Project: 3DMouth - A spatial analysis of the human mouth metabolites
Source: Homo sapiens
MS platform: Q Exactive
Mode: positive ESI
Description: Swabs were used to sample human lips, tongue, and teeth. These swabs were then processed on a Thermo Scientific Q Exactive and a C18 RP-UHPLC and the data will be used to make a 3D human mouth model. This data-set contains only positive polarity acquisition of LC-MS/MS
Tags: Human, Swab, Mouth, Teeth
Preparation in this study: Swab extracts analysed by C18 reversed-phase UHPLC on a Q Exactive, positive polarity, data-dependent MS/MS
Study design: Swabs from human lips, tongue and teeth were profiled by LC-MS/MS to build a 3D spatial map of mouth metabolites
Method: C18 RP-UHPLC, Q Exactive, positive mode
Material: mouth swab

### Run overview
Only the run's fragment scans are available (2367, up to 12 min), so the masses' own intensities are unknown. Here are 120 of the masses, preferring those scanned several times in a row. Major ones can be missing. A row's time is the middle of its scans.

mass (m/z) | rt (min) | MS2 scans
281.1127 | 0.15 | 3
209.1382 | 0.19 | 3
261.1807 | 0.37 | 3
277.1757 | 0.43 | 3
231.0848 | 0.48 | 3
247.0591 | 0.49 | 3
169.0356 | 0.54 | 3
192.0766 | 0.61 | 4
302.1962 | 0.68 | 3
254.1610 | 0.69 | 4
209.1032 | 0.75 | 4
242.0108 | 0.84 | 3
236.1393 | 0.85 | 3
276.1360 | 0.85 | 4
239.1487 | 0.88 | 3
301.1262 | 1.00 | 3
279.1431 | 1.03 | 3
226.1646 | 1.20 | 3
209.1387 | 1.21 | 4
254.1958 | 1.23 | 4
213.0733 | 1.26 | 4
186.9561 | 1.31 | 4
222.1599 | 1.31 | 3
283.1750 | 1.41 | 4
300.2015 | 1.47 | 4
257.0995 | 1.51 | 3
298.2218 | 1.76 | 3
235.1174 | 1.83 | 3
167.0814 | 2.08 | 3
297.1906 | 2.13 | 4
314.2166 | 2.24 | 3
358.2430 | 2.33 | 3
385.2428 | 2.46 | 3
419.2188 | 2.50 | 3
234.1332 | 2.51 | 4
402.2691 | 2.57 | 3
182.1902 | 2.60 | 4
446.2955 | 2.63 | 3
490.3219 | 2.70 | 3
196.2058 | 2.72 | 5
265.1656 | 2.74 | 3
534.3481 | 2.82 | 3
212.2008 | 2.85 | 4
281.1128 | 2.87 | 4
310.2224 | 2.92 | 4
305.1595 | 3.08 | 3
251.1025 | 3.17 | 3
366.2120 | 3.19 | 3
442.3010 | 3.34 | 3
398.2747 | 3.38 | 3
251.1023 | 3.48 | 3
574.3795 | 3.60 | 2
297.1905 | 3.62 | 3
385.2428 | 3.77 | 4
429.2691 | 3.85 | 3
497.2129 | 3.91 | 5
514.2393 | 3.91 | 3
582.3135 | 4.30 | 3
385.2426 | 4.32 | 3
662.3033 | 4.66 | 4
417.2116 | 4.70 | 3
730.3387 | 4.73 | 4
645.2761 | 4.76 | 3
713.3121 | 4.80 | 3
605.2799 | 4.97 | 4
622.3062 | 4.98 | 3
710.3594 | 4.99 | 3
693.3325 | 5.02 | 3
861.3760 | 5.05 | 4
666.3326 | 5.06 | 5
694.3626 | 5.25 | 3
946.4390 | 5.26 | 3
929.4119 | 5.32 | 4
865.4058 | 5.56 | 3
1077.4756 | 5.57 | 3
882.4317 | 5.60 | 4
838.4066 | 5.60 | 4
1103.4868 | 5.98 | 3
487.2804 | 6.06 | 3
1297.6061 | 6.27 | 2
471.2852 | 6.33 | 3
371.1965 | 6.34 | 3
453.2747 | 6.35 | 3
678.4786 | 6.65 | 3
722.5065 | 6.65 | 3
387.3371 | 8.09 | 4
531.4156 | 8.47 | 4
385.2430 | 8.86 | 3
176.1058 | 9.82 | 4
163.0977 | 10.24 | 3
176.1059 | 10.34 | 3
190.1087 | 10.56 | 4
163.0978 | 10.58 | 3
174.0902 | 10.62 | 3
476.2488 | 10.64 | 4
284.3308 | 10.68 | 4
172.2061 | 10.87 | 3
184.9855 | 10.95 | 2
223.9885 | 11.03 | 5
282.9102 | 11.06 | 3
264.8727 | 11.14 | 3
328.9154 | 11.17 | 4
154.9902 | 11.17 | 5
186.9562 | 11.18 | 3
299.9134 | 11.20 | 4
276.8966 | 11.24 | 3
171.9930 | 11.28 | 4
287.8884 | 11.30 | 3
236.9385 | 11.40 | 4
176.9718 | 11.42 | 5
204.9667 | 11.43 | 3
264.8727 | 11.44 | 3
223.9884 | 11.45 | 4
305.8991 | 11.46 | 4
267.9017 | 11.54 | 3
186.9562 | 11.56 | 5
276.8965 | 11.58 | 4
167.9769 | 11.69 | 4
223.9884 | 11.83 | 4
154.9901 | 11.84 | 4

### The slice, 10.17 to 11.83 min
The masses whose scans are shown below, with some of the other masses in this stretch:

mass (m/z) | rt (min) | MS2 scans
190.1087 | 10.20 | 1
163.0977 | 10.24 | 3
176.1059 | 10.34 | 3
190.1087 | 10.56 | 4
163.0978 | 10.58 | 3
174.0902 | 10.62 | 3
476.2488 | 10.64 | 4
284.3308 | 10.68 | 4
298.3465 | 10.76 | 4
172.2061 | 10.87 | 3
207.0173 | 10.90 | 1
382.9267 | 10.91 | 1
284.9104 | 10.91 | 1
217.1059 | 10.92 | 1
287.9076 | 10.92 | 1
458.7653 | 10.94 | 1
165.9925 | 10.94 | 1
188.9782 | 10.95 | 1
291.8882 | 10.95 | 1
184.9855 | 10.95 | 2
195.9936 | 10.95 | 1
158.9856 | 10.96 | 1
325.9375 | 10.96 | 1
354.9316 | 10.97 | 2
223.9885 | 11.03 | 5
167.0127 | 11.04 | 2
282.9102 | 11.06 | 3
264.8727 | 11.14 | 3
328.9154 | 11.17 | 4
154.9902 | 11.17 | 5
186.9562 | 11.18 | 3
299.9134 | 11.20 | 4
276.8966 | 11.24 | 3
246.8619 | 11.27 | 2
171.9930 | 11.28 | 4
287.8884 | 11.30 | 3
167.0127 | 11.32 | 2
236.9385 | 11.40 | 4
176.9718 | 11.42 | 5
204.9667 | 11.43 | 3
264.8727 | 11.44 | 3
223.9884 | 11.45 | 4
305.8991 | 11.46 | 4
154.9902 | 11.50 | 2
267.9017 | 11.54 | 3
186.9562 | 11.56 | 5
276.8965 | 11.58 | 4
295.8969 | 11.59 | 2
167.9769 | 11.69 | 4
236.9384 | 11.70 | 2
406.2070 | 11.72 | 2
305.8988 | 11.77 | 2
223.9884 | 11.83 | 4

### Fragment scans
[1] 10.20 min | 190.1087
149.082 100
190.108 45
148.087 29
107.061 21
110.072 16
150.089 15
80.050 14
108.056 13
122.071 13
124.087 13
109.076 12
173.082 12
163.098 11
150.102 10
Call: The ion is C9H12N5+.
Peak assignments:
80.050 C5H6N+
107.061 C6H7N2+ (C3H5N3 lost)
108.056 C5H6N3+ (C4H6N2 lost)
109.076 C6H9N2+ (C3H3N3 lost)
110.072 C5H8N3+ (C4H4N2 lost)
122.071 C6H8N3+ (C3H4N2 lost)
124.087 C6H10N3+ (C3H2N2 lost)
148.087 C8H10N3+ (CH2N2 lost)
149.082 C7H9N4+ (C2H3N lost)
150.102 C8H12N3+ (CN2 lost)
163.098 C8H11N4+ (HCN lost)
190.108 precursor

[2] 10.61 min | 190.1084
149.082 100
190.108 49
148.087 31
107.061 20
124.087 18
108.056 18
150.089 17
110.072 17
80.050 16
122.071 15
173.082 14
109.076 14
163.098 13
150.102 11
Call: The ion is C9H12N5+.
Peak assignments:
80.050 C5H6N+
107.061 C6H7N2+ (C3H5N3 lost)
108.056 C5H6N3+ (C4H6N2 lost)
109.076 C6H9N2+ (C3H3N3 lost)
110.072 C5H8N3+ (C4H4N2 lost)
122.071 C6H8N3+ (C3H4N2 lost)
124.087 C6H10N3+ (C3H2N2 lost)
148.087 C8H10N3+ (CH2N2 lost)
149.082 C7H9N4+ (C2H3N lost)
150.102 C8H12N3+ (CN2 lost)
163.098 C8H11N4+ (HCN lost)
190.108 precursor

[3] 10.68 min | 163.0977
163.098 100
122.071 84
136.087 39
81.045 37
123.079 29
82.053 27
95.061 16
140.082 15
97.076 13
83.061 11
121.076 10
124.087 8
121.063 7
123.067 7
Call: The ion is C8H11N4+.
Peak assignments:
81.045 C4H5N2+ (C4H6N2 lost)
83.061 C4H7N2+ (C4H4N2 lost)
95.061 C5H7N2+ (C3H4N2 lost)
97.076 C5H9N2+ (C3H2N2 lost)
121.076 C7H9N2+ (CH2N2 lost)
122.071 C6H8N3+ (C2H3N lost)
123.067 C5H7N4+ (C3H4 lost)
124.087 C6H10N3+ (C2HN lost)
136.087 C7H10N3+ (HCN lost)
163.098 precursor

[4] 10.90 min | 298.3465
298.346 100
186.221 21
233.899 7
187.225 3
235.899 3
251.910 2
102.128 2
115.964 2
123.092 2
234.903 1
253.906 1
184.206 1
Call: Ion formula probably C20H44N+.
Peak assignments:
102.128 C6H16N+
184.206 C12H26N+
186.221 C12H28N+
298.346 precursor

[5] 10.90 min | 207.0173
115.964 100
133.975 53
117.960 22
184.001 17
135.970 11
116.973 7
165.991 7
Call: Likely inorganic or metal-containing ion.

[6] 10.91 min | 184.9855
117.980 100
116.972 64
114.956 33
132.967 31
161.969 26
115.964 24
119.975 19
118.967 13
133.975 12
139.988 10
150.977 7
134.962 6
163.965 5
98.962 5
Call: Likely inorganic or metal-containing ion.

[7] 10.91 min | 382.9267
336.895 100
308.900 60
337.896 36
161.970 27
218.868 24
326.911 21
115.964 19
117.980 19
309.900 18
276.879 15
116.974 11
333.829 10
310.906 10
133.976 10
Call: Likely inorganic or metal-containing ion.

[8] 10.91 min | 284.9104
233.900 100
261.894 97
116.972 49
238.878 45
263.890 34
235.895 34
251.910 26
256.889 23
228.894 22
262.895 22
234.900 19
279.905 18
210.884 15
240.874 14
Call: Likely inorganic or metal-containing ion.

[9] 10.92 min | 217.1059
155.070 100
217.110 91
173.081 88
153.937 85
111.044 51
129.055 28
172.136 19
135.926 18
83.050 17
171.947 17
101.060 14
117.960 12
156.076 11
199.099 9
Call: Tentatively Lactone G (AA-DEG), O=C1CCCCC(=O)OCCOCCO1 (C10H16O5, [M+H]+).
Peak assignments:
83.050 C5H7O+
101.060 C5H9O2+
111.044 C6H7O2+
129.055 C6H9O3+ (C4H8O2 lost)
217.110 precursor
Candidates for C10H16O5 [M+H]+, with the chance of each:
Lactone G (AA-DEG), O=C1CCCCC(=O)OCCOCCO1: 67%
something else: 33%

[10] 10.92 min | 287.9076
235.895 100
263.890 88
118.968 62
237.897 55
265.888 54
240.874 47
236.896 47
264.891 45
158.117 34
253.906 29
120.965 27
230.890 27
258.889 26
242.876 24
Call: Likely inorganic or metal-containing ion.

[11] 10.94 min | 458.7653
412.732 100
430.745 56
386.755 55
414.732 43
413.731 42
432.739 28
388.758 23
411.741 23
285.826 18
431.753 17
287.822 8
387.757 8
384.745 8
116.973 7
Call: Likely inorganic or metal-containing ion.

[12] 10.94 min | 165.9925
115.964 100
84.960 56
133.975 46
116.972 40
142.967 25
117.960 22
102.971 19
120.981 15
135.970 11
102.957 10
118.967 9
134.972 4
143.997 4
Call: Likely inorganic or metal-containing ion.

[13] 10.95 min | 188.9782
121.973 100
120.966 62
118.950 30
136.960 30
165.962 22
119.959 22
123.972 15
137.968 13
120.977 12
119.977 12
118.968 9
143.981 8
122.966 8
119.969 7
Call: Likely inorganic or metal-containing ion.

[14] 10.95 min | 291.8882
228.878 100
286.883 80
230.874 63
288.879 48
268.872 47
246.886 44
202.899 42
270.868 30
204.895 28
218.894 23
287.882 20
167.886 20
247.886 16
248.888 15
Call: Likely inorganic or metal-containing ion.

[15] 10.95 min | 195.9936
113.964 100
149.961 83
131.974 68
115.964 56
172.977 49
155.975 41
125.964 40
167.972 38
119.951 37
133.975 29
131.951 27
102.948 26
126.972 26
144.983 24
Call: Likely inorganic or metal-containing ion.

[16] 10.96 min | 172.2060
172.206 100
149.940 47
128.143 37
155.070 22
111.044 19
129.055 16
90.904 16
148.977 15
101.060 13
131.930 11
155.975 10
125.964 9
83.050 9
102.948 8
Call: Ion C11H26N+, likely [M+H]+ of C11H25N; structure open. Much of the strong signal is not assigned to this ion.

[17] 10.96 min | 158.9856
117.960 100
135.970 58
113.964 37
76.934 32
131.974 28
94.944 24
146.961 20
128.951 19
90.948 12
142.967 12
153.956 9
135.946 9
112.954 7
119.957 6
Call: Likely inorganic or metal-containing ion.

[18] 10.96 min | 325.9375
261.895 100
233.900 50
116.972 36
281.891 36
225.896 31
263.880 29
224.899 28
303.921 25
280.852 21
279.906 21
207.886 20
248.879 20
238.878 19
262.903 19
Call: Likely inorganic or metal-containing ion. This scan alone may not settle the call.

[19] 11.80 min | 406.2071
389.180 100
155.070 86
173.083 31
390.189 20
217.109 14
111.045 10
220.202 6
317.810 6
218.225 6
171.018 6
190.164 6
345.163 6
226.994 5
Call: The ion is C18H32NO9+. Class: Carboxylic acids and derivatives.
Peak assignments:
111.045 C6H7O2+
217.109 C10H17O5+
389.180 C18H29O9+ (NH3 lost)

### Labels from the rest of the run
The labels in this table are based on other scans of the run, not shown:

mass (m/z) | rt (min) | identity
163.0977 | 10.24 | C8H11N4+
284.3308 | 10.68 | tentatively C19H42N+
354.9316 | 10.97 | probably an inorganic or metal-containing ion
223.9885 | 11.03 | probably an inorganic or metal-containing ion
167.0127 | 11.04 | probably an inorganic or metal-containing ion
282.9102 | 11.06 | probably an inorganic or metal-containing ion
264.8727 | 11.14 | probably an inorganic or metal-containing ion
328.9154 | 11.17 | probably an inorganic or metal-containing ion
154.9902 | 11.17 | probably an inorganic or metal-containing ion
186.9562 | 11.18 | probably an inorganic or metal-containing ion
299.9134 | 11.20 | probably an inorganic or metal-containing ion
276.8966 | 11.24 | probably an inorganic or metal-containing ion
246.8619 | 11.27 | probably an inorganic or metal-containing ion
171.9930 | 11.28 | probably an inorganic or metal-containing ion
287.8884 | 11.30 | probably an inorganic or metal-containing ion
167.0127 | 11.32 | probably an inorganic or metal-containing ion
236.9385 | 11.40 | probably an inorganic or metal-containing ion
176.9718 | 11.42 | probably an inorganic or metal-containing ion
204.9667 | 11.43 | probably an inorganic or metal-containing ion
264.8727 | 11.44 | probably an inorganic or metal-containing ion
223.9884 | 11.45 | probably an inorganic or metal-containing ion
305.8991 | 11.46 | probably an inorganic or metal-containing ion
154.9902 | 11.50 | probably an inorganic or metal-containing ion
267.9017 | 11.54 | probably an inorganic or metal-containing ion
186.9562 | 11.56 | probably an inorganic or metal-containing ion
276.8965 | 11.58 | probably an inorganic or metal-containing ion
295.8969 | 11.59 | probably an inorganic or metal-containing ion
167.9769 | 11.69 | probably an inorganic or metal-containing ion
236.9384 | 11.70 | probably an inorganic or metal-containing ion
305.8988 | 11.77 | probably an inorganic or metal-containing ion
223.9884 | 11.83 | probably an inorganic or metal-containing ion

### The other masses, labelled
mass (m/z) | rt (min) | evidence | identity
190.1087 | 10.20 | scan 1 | C9H12N5+
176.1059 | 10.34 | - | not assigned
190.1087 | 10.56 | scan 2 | C9H12N5+
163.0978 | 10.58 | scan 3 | C8H11N4+
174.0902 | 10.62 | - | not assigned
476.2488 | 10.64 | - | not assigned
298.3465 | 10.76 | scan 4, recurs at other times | tentatively C20H44N+ (perhaps background, or a peak's tail)
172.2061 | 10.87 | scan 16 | probably C11H25N [M+H]+ (the spectrum may be mixed)
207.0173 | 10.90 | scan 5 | probably an inorganic or metal-containing ion
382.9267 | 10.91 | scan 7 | probably an inorganic or metal-containing ion
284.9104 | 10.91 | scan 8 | probably an inorganic or metal-containing ion
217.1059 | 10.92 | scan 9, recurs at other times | tentatively Lactone G (AA-DEG), C10H16O5 [M+H]+, usually a lab contaminant (perhaps background, or a peak's tail)
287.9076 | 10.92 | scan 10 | probably an inorganic or metal-containing ion
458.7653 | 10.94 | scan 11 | probably an inorganic or metal-containing ion
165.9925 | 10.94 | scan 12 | probably an inorganic or metal-containing ion
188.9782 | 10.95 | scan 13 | probably an inorganic or metal-containing ion
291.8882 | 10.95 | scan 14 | probably an inorganic or metal-containing ion
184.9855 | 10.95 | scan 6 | probably an inorganic or metal-containing ion
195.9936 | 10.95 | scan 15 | probably an inorganic or metal-containing ion
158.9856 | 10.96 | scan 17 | probably an inorganic or metal-containing ion
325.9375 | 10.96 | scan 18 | probably an inorganic or metal-containing ion
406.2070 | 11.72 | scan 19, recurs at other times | C18H32NO9+ (perhaps background, or a peak's tail)